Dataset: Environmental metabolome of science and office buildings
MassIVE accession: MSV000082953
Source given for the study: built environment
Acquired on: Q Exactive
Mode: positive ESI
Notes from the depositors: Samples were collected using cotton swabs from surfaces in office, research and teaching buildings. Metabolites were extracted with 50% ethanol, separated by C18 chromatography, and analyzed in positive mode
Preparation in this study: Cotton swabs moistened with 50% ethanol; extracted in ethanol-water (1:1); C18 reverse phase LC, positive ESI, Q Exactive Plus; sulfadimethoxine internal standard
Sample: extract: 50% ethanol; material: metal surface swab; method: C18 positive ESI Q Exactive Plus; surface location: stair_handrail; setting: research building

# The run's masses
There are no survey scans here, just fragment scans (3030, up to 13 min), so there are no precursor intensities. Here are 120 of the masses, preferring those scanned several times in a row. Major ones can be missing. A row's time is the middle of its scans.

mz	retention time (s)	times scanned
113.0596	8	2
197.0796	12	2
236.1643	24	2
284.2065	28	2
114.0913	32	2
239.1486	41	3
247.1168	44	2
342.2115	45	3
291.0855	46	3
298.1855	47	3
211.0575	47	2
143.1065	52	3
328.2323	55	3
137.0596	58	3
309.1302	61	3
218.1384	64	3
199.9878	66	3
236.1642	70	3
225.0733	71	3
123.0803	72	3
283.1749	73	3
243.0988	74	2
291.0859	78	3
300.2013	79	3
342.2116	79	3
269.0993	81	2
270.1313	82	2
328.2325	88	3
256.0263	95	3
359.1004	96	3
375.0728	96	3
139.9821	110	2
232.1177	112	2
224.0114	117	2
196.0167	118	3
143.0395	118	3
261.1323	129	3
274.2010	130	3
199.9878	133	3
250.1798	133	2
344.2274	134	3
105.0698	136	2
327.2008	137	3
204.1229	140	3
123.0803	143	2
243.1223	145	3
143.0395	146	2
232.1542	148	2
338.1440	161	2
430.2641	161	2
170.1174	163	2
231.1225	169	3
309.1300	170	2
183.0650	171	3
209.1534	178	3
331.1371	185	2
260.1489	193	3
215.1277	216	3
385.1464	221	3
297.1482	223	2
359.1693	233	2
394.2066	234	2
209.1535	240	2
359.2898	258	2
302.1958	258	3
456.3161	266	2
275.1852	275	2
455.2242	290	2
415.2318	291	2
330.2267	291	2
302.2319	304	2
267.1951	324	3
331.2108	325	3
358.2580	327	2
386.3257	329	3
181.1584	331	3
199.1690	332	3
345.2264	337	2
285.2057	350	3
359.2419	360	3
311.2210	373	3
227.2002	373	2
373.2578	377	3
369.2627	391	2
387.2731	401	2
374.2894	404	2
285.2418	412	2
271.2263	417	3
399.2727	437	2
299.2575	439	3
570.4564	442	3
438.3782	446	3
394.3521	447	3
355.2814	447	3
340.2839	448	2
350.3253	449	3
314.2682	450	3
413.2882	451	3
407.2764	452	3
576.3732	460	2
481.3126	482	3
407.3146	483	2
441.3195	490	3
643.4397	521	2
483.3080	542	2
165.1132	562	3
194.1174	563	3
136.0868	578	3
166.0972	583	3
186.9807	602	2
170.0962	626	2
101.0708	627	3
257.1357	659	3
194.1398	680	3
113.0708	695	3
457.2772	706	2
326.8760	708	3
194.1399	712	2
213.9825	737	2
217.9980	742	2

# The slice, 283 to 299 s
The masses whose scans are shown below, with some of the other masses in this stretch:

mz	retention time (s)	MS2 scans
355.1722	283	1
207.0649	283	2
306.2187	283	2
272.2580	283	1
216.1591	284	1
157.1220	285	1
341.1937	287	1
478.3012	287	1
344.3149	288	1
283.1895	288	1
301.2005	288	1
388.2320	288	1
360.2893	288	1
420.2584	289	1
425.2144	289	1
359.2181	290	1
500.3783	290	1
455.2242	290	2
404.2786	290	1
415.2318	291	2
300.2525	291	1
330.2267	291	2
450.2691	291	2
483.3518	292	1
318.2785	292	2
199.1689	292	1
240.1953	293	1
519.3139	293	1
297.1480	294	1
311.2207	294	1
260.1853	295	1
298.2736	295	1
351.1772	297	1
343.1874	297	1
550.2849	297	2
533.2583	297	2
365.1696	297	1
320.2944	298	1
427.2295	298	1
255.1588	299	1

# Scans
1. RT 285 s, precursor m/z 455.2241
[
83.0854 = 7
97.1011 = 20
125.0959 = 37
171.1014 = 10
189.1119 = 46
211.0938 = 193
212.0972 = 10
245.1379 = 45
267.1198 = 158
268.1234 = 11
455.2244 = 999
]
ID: Ion formula probably C21H36NaO9+.
Peaks:
- 97.1011 = C7H13+
- 125.0959 = C8H13O+
- 171.1014 = C9H15O3+
- 189.1119 = C9H17O4+
- 211.0938 = C9H16NaO4+
- 245.1379 = C12H21O5+
- 267.1198 = C12H20NaO5+ loss of C9H16O4
- 455.2244 = precursor

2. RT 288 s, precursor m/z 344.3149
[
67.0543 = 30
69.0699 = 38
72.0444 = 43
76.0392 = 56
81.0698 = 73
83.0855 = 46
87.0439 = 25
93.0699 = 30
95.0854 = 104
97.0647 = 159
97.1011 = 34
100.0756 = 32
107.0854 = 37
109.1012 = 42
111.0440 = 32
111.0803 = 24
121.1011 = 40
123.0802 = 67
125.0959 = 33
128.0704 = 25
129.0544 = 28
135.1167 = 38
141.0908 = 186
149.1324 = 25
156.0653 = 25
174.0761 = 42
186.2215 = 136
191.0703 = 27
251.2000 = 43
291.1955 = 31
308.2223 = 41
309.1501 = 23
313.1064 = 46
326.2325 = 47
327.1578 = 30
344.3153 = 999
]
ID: Ion formula probably C20H42NO3+.
Peaks:
- 67.0543 = C5H7+
- 69.0699 = C5H9+
- 72.0444 = C3H6NO+
- 76.0392 = C2H6NO2+
- 81.0698 = C6H9+
- 83.0855 = C6H11+
- 87.0439 = C4H7O2+
- 93.0699 = C7H9+
- 95.0854 = C7H11+
- 97.0647 = C6H9O+
- 97.1011 = C7H13+
- 100.0756 = C5H10NO+
- 107.0854 = C8H11+
- 109.1012 = C8H13+
- 111.0440 = C6H7O2+
- 111.0803 = C7H11O+
- 121.1011 = C9H13+
- 123.0802 = C8H11O+
- 125.0959 = C8H13O+
- 128.0704 = C6H10NO2+
- 129.0544 = C6H9O3+
- 135.1167 = C10H15+
- 141.0908 = C8H13O2+
- 149.1324 = C11H17+
- 186.2215 = C12H28N+ loss of C8H14O3
- 344.3153 = precursor

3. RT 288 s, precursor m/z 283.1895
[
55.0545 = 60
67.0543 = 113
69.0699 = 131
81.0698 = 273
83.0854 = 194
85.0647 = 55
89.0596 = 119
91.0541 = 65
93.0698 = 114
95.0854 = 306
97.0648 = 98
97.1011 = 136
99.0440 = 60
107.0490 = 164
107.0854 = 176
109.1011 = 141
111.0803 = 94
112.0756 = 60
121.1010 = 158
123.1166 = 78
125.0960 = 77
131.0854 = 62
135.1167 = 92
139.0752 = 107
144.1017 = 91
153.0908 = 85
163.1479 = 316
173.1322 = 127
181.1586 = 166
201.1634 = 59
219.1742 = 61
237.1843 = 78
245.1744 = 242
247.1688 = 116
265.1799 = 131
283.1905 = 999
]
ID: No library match. No formula scored well. Mass differences fit H2O to 265.1799, 2 H2O to 247.1688, CH2O2 to 237.1843, CH2O2 + H2O to 219.1742. Low-mass fragments fit 163.1479 C12H19+, 135.1167 C10H15+, 125.0960 C8H13O+, 123.1166 C9H15+, 121.1010 C9H13+, 111.0803 C7H11O+, 109.1011 C8H13+, 107.0854 C8H11+, 107.0490 C7H7O+, 99.0440 C5H7O2+, 97.1011 C7H13+, 97.0648 C6H9O+, 95.0854 C7H11+, 93.0698 C7H9+, 91.0541 C7H7+, 89.0596 C4H9O2+, 85.0647 C5H9O+, 83.0854 C6H11+, 81.0698 C6H9+, 69.0699 C5H9+, 67.0543 C5H7+, 55.0545 C4H7+.

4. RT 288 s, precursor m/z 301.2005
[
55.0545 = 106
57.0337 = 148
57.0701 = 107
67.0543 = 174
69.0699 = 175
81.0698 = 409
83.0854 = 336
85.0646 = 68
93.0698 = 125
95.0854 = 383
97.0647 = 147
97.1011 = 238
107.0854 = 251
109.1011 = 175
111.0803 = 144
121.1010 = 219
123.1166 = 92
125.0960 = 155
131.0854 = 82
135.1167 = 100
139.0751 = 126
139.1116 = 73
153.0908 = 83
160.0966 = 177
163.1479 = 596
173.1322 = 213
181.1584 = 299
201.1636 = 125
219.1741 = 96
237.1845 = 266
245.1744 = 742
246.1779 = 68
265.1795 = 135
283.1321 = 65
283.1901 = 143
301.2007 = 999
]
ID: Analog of Brassylic acid (O=C(O)CCCCCCCCCCCC(=O)O); mass difference +56.0262, +C3H4O. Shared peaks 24, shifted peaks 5. So [M+H]+ of C16H28O5. The scaffold is a hypothesis.
Peaks:
- 55.0545 = C4H7+
- 57.0701 = C4H9+
- 67.0543 = C5H7+
- 69.0699 = C5H9+
- 81.0698 = C6H9+
- 83.0854 = C6H11+
- 85.0646 = C5H9O+
- 93.0698 = C7H9+
- 95.0854 = C7H11+
- 97.0647 = C6H9O+
- 97.1011 = C7H13+
- 107.0854 = C8H11+ loss of C8H18O5
- 109.1011 = C8H13+ loss of C8H16O5
- 111.0803 = C7H11O+ loss of C9H18O4
- 121.1010 = C9H13+ loss of C7H16O5
- 123.1166 = C9H15+ loss of C7H14O5
- 125.0960 = C8H13O+ loss of C8H16O4
- 131.0854 = C10H11+
- 135.1167 = C10H15+ loss of C6H14O5
- 139.0751 = C8H11O2+ loss of C8H18O3
- 139.1116 = C9H15O+ loss of C7H14O4
- 153.0908 = C9H13O2+ loss of C7H16O3
- 163.1479 = C12H19+ loss of C4H10O5
- 173.1322 = C13H17+
- 181.1584 = C12H21O+ loss of C4H8O4
- 219.1741 = C15H23O+
- 237.1845 = C15H25O2+ loss of CH2O2 + H2O
- 245.1744 = C13H25O4+ loss of C3H4O
- 265.1795 = C16H25O3+ loss of 2 H2O
- 283.1901 = C16H27O4+ loss of H2O
- 301.2007 = precursor

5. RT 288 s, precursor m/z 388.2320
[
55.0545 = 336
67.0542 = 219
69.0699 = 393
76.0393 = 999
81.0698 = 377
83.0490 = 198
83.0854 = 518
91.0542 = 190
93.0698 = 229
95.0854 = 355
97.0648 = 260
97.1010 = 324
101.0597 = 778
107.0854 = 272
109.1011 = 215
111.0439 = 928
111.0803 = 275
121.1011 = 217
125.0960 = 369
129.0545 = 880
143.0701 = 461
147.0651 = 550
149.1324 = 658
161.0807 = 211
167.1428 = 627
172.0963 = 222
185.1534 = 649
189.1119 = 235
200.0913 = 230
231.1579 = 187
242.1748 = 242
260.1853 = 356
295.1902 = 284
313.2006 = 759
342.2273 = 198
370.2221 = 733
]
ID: Ion C19H34NO7+, likely [M+H]+ of C19H33NO7; structure open.
Possible structures for C19H33NO7 [M+H]+ (probability):
- O=C(O)CCCCC(=O)OCCCCCCCCCCC(=O)NCC(=O)O (in silico): 0.15
- something else: 0.85
Peaks:
- 55.0545 = C4H7+
- 67.0542 = C5H7+
- 69.0699 = C5H9+
- 76.0393 = C2H6NO2+
- 81.0698 = C6H9+
- 83.0490 = C5H7O+
- 83.0854 = C6H11+
- 91.0542 = C7H7+
- 93.0698 = C7H9+
- 95.0854 = C7H11+
- 97.0648 = C6H9O+
- 97.1010 = C7H13+
- 101.0597 = C5H9O2+
- 107.0854 = C8H11+
- 109.1011 = C8H13+
- 111.0439 = C6H7O2+
- 111.0803 = C7H11O+
- 121.1011 = C9H13+
- 125.0960 = C8H13O+
- 129.0545 = C6H9O3+
- 143.0701 = C7H11O3+
- 147.0651 = C6H11O4+
- 149.1324 = C11H17+
- 161.0807 = C7H13O4+
- 167.1428 = C11H19O+
- 172.0963 = C8H14NO3+
- 185.1534 = C11H21O2+
- 189.1119 = C9H17O4+ loss of C10H17NO3
- 200.0913 = C9H14NO4+ loss of C10H20O3
- 231.1579 = C12H23O4+ loss of C7H11NO3
- 242.1748 = C13H24NO3+ loss of C6H10O4
- 260.1853 = C13H26NO4+ loss of C6H8O3
- 295.1902 = C17H27O4+ loss of C2H7NO3
- 313.2006 = C17H29O5+ loss of C2H5NO2
- 342.2273 = C18H32NO5+ loss of CH2O2
- 370.2221 = C19H32NO6+ loss of H2O

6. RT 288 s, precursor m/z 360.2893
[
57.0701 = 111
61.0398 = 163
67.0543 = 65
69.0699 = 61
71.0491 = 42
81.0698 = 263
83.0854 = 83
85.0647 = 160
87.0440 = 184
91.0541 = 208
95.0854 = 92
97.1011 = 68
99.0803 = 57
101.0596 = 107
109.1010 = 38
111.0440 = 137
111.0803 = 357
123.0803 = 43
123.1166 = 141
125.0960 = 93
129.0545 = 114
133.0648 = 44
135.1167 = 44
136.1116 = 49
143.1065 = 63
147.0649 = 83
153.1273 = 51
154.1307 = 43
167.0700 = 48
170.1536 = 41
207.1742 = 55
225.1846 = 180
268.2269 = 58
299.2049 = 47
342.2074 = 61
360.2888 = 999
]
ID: Ion formula probably C23H38NO2+.
Peaks:
- 57.0701 = C4H9+
- 67.0543 = C5H7+
- 69.0699 = C5H9+
- 71.0491 = C4H7O+
- 81.0698 = C6H9+
- 83.0854 = C6H11+
- 85.0647 = C5H9O+
- 87.0440 = C4H7O2+
- 91.0541 = C7H7+
- 95.0854 = C7H11+
- 97.1011 = C7H13+
- 99.0803 = C6H11O+
- 101.0596 = C5H9O2+
- 109.1010 = C8H13+
- 111.0440 = C6H7O2+
- 111.0803 = C7H11O+
- 123.0803 = C8H11O+
- 123.1166 = C9H15+
- 125.0960 = C8H13O+
- 133.0648 = C9H9O+
- 135.1167 = C10H15+
- 136.1116 = C9H14N+
- 143.1065 = C8H15O2+
- 153.1273 = C10H17O+
- 170.1536 = C10H20NO+ loss of C13H18O
- 207.1742 = C14H23O+ loss of C9H15NO
- 225.1846 = C14H25O2+ loss of C9H13N
- 268.2269 = C16H30NO2+ loss of C7H8
- 360.2888 = precursor

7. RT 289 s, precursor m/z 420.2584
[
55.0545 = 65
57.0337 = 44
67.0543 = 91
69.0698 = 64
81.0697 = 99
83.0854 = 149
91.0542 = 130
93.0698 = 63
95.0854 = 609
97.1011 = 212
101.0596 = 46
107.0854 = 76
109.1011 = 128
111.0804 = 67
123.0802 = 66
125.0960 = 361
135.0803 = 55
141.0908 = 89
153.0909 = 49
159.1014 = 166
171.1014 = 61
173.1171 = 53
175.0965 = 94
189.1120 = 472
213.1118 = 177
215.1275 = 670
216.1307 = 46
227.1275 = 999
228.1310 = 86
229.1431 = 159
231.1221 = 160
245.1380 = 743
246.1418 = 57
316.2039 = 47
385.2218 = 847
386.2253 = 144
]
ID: Ion formula probably C20H38NO8+.
Peaks:
- 55.0545 = C4H7+
- 57.0337 = C3H5O+
- 67.0543 = C5H7+
- 69.0698 = C5H9+
- 81.0697 = C6H9+
- 83.0854 = C6H11+
- 91.0542 = C7H7+
- 93.0698 = C7H9+
- 95.0854 = C7H11+
- 97.1011 = C7H13+
- 101.0596 = C5H9O2+
- 107.0854 = C8H11+
- 109.1011 = C8H13+
- 111.0804 = C7H11O+
- 123.0802 = C8H11O+
- 125.0960 = C8H13O+
- 135.0803 = C9H11O+
- 141.0908 = C8H13O2+
- 153.0909 = C9H13O2+
- 159.1014 = C8H15O3+
- 171.1014 = C9H15O3+
- 173.1171 = C9H17O3+
- 175.0965 = C8H15O4+
- 189.1120 = C9H17O4+
- 213.1118 = C11H17O4+
- 215.1275 = C11H19O4+
- 227.1275 = C12H19O4+ loss of C8H19NO4
- 229.1431 = C12H21O4+ loss of C8H17NO4
- 231.1221 = C11H19O5+ loss of C9H19NO3
- 245.1380 = C12H21O5+ loss of C8H17NO3
- 385.2218 = C20H33O7+ loss of H2O + NH3

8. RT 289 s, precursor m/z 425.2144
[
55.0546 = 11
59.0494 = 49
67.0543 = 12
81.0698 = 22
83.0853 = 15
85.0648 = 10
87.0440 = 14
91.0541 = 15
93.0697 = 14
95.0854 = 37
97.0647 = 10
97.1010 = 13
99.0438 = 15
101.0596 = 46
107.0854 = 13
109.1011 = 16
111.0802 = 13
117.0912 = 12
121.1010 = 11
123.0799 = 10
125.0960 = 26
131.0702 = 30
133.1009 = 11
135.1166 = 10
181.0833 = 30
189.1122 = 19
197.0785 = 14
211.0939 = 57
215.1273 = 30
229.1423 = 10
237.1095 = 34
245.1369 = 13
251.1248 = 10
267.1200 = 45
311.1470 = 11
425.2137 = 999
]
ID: Ion C20H34NaO8+, likely [M+Na]+ of C20H34O8; structure open.
Peaks:
- 55.0546 = C4H7+
- 59.0494 = C3H7O+
- 67.0543 = C5H7+
- 81.0698 = C6H9+
- 83.0853 = C6H11+
- 85.0648 = C5H9O+
- 87.0440 = C4H7O2+
- 91.0541 = C7H7+
- 93.0697 = C7H9+
- 95.0854 = C7H11+
- 97.0647 = C6H9O+
- 97.1010 = C7H13+
- 99.0438 = C5H7O2+
- 101.0596 = C5H9O2+
- 107.0854 = C8H11+
- 109.1011 = C8H13+
- 111.0802 = C7H11O+
- 117.0912 = C6H13O2+
- 121.1010 = C9H13+
- 123.0799 = C8H11O+
- 125.0960 = C8H13O+
- 131.0702 = C6H11O3+
- 133.1009 = C10H13+
- 135.1166 = C10H15+
- 181.0833 = C8H14NaO3+
- 189.1122 = C9H17O4+
- 197.0785 = C8H14NaO4+
- 211.0939 = C9H16NaO4+
- 215.1273 = C11H19O4+
- 229.1423 = C12H21O4+ loss of C8H13NaO4
- 237.1095 = C11H18NaO4+ loss of C9H16O4
- 251.1248 = C12H20NaO4+ loss of C8H14O4
- 267.1200 = C12H20NaO5+ loss of C8H14O3
- 311.1470 = C14H24NaO6+ loss of C6H10O2
- 425.2137 = precursor

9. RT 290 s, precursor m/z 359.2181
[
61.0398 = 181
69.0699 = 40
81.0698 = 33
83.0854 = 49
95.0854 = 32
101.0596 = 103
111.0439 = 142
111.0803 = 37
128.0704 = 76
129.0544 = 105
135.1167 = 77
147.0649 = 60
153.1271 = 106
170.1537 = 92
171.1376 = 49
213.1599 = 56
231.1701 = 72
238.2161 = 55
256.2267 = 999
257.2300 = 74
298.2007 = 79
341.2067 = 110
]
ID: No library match. Formula candidates: C17H31N2O6+, score 0.65. Top candidate: [M+H]+ of C17H30N2O6. Under C17H31N2O6+: peaks explained: 341.2067 C17H29N2O5+, 298.2007 C16H28NO4+, 256.2267 C15H30NO2+, 238.2161 C15H28NO+, 231.1701 C11H23N2O3+, 213.1599 C11H21N2O2+, 171.1376 C10H19O2+, 170.1537 C10H20NO+, 153.1271 C10H17O+, 147.0649 C6H11O4+, 135.1167 C10H15+, 129.0544 C6H9O3+, 128.0704 C6H10NO2+, 111.0439 C6H7O2+, 101.0596 C5H9O2+, 83.0854 C6H11+. Mass differences fit H2O to 341.2067.

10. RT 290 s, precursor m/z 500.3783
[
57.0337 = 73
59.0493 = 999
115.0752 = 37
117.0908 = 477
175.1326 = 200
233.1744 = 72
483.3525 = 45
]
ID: Likely PPG (8), CC(O)COC(C)COC(C)COC(C)COC(C)COC(C)COC(C)COC(C)CO (C24H50O9, [M+NH4]+). Likely class: Organooxygen compounds.
Possible structures for C24H50O9 [M+NH4]+ (probability):
- PPG (8), CC(O)COC(C)COC(C)COC(C)COC(C)COC(C)COC(C)COC(C)CO: 0.72
- CC(O)COC(C)COC(C)COC(C)COCC(C)OCC(C)OCC(C)OCC(C)O: 0.06
- something else: 0.22
Peaks:
- 57.0337 = C3H5O+
- 59.0493 = C3H7O+
- 117.0908 = C6H13O2+
- 175.1326 = C9H19O3+
- 233.1744 = C12H25O4+
- 483.3525 = C24H51O9+ loss of NH3

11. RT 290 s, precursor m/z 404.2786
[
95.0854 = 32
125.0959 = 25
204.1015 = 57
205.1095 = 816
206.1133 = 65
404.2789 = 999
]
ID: Ion formula probably C24H38NO4+.
Peaks:
- 204.1015 = C12H14NO2+
- 205.1095 = C12H15NO2+•
- 404.2789 = precursor

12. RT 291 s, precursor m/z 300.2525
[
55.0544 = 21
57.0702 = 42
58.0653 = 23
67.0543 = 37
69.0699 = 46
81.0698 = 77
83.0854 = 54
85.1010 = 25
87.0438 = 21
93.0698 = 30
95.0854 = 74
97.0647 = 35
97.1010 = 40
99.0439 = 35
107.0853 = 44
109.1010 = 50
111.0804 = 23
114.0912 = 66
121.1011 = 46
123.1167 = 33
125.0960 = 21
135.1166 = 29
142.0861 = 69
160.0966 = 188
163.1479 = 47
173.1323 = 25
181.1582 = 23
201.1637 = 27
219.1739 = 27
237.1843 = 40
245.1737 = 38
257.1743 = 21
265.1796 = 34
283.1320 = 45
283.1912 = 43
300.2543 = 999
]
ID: Ion formula probably C17H34NO3+.
Peaks:
- 55.0544 = C4H7+
- 57.0702 = C4H9+
- 58.0653 = C3H8N+
- 67.0543 = C5H7+
- 69.0699 = C5H9+
- 81.0698 = C6H9+
- 83.0854 = C6H11+
- 85.1010 = C6H13+
- 87.0438 = C4H7O2+
- 93.0698 = C7H9+
- 95.0854 = C7H11+
- 97.0647 = C6H9O+
- 97.1010 = C7H13+
- 99.0439 = C5H7O2+
- 107.0853 = C8H11+
- 109.1010 = C8H13+ loss of C9H21NO3
- 111.0804 = C7H11O+ loss of C10H23NO2
- 114.0912 = C6H12NO+ loss of C11H22O2
- 121.1011 = C9H13+
- 123.1167 = C9H15+ loss of C8H19NO3
- 125.0960 = C8H13O+ loss of C9H21NO2
- 135.1166 = C10H15+
- 142.0861 = C7H12NO2+ loss of C10H22O
- 160.0966 = C7H14NO3+ loss of C10H20
- 163.1479 = C12H19+
- 181.1582 = C12H21O+ loss of C5H13NO2
- 201.1637 = C15H21+
- 219.1739 = C15H23O+
- 237.1843 = C15H25O2+
- 300.2543 = precursor

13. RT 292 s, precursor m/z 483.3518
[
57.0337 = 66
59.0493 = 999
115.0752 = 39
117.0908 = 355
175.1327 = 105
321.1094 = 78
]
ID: Comes out with scan 10, and the two masses fit one molecule, C24H50O9, as [M+NH4]+ there and [M+H]+ here. C24H50O9, seen as [M+H]+. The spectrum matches PPG (8), CC(O)COC(C)COC(C)COC(C)COC(C)COC(C)COC(C)COC(C)CO (MSI level 2).
Peaks:
- 57.0337 = C3H5O+
- 59.0493 = C3H7O+
- 115.0752 = C6H11O2+
- 117.0908 = C6H13O2+
- 175.1327 = C9H19O3+

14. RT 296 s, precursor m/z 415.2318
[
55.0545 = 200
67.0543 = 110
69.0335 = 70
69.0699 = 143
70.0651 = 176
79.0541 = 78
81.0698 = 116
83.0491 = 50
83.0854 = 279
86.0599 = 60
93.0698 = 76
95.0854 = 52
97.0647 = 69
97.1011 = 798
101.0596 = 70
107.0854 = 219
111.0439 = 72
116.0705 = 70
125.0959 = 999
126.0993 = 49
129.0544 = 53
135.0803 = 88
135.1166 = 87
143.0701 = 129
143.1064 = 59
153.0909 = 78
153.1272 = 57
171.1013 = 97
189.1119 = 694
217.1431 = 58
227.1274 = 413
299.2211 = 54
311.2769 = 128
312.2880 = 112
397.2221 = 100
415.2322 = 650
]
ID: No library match. Formula candidates: C22H31N4O4+, score 0.10. Mass differences fit H2O to 397.2221. Low-mass fragments fit 171.1013 C9H15O3+, 153.1272 C10H17O+, 153.0909 C9H13O2+, 143.1064 C8H15O2+, 143.0701 C7H11O3+, 135.1166 C10H15+, 135.0803 C9H11O+, 129.0544 C6H9O3+, 125.0959 C8H13O+, 116.0705 C5H10NO2+, 111.0439 C6H7O2+, 107.0854 C8H11+, 101.0596 C5H9O2+, 97.1011 C7H13+, 97.0647 C6H9O+, 95.0854 C7H11+, 93.0698 C7H9+, 86.0599 C4H8NO+, 83.0854 C6H11+, 83.0491 C5H7O+, 81.0698 C6H9+, 79.0541 C6H7+, 70.0651 C4H8N+, 69.0699 C5H9+, 69.0335 C4H5O+, 67.0543 C5H7+, 55.0545 C4H7+.

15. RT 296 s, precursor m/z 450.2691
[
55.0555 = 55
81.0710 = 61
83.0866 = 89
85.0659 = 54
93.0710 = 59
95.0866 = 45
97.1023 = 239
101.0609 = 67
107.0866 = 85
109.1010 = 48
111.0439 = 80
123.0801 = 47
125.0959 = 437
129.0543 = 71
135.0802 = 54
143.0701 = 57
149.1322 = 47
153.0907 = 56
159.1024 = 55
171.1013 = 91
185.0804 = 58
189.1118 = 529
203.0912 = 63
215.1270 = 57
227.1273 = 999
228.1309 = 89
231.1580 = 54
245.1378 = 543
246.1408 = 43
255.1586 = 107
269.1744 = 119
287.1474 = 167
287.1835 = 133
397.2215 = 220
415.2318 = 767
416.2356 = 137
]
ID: Ion formula probably C21H40NO9+.
Peaks:
- 109.1010 = C8H13+
- 111.0439 = C6H7O2+
- 123.0801 = C8H11O+
- 125.0959 = C8H13O+
- 129.0543 = C6H9O3+
- 135.0802 = C9H11O+
- 143.0701 = C7H11O3+
- 149.1322 = C11H17+
- 153.0907 = C9H13O2+
- 171.1013 = C9H15O3+
- 185.0804 = C9H13O4+
- 189.1118 = C9H17O4+
- 203.0912 = C9H15O5+
- 215.1270 = C11H19O4+
- 227.1273 = C12H19O4+
- 231.1580 = C12H23O4+
- 245.1378 = C12H21O5+
- 255.1586 = C14H23O4+ loss of C7H17NO5
- 269.1744 = C15H25O4+ loss of C6H15NO5
- 287.1474 = C14H23O6+ loss of C7H17NO3
- 397.2215 = C21H33O7+ loss of 2 H2O + NH3
- 415.2318 = C21H35O8+ loss of H2O + NH3

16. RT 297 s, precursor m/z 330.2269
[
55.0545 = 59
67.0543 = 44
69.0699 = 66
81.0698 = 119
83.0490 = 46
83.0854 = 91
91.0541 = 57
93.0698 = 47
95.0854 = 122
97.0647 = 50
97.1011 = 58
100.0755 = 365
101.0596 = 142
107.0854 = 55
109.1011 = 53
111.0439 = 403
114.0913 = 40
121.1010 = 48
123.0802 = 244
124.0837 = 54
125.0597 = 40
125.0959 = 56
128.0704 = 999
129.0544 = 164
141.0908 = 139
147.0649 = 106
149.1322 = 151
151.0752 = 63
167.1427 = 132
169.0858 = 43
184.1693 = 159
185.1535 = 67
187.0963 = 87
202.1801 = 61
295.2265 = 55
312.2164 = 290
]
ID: Ion C17H32NO5+, likely [M+H]+ of C17H31NO5; structure open.
Peaks:
- 55.0545 = C4H7+
- 67.0543 = C5H7+
- 69.0699 = C5H9+
- 81.0698 = C6H9+
- 83.0490 = C5H7O+
- 83.0854 = C6H11+
- 91.0541 = C7H7+
- 93.0698 = C7H9+
- 95.0854 = C7H11+
- 97.0647 = C6H9O+
- 97.1011 = C7H13+
- 100.0755 = C5H10NO+
- 101.0596 = C5H9O2+
- 107.0854 = C8H11+
- 109.1011 = C8H13+
- 111.0439 = C6H7O2+
- 114.0913 = C6H12NO+
- 121.1010 = C9H13+
- 123.0802 = C8H11O+
- 125.0959 = C8H13O+
- 128.0704 = C6H10NO2+
- 129.0544 = C6H9O3+
- 141.0908 = C8H13O2+ loss of C9H19NO3
- 147.0649 = C6H11O4+ loss of C11H21NO
- 149.1322 = C11H17+ loss of C6H15NO5
- 151.0752 = C9H11O2+
- 167.1427 = C11H19O+ loss of C6H13NO4
- 169.0858 = C9H13O3+ loss of C8H19NO2
- 184.1693 = C11H22NO+ loss of C6H10O4
- 185.1535 = C11H21O2+ loss of C6H11NO3
- 187.0963 = C9H15O4+ loss of C8H17NO
- 202.1801 = C11H24NO2+ loss of C6H8O3
- 312.2164 = C17H30NO4+ loss of H2O

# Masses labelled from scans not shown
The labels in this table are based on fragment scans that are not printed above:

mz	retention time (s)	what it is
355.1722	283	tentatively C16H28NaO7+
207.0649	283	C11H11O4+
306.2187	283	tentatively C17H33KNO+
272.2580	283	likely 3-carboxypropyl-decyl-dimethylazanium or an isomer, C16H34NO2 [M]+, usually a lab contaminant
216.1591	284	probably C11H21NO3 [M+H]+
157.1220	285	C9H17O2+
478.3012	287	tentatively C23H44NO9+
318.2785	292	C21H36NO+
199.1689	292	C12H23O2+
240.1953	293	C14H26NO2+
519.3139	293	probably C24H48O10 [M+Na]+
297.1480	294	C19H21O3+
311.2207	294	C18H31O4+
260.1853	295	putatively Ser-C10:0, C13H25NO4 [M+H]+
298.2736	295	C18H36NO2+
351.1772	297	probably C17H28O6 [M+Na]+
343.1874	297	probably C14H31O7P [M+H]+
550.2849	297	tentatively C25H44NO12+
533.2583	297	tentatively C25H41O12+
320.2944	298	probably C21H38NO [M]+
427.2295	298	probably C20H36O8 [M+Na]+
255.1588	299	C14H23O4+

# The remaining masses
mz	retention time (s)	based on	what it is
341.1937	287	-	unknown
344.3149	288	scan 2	tentatively C20H42NO3+
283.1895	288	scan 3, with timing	probably [M+H-H2O]+ of the molecule that gives 301.2005 (C16H28O5)
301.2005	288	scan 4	probably C16H28O5 [M+H]+
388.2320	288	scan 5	probably C19H33NO7 [M+H]+
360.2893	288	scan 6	tentatively C23H38NO2+
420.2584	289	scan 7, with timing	probably [M+NH4]+ of the molecule that gives 425.2144 (C20H34O8)
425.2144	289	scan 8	probably C20H34O8 [M+Na]+
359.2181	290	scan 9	unknown
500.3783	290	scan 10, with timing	probably [M+NH4]+ of the molecule that gives 483.3518 (putatively PPG (8)), usually a lab contaminant
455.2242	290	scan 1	tentatively C21H36NaO9+
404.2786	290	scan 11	tentatively C24H38NO4+
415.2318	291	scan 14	unknown
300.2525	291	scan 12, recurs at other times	tentatively C17H34NO3+ (perhaps background, or a peak's tail)
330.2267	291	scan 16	probably C17H31NO5 [M+H]+
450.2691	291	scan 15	tentatively C21H40NO9+
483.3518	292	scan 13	putatively PPG (8), C24H50O9 [M+H]+, usually a lab contaminant
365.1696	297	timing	probably [M+Na]+ of the molecule that gives 343.1874 (C14H31O7P)

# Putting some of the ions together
- At 288 s, 2 masses probably come from one molecule, C16H28O5: 301.2005 [M+H]+ and 283.1895 [M+H-H2O]+.
- At 289 s, 2 masses probably come from one molecule, C20H34O8: 425.2144 [M+Na]+ and 420.2584 [M+NH4]+.
- At 292 s, 2 masses probably come from one molecule, putatively PPG (8) (C24H50O9), usually a lab contaminant: 483.3518 [M+H]+ and 500.3783 [M+NH4]+.
- At 297 s, 2 masses probably come from one molecule, C14H31O7P: 343.1874 [M+H]+ and 365.1696 [M+Na]+.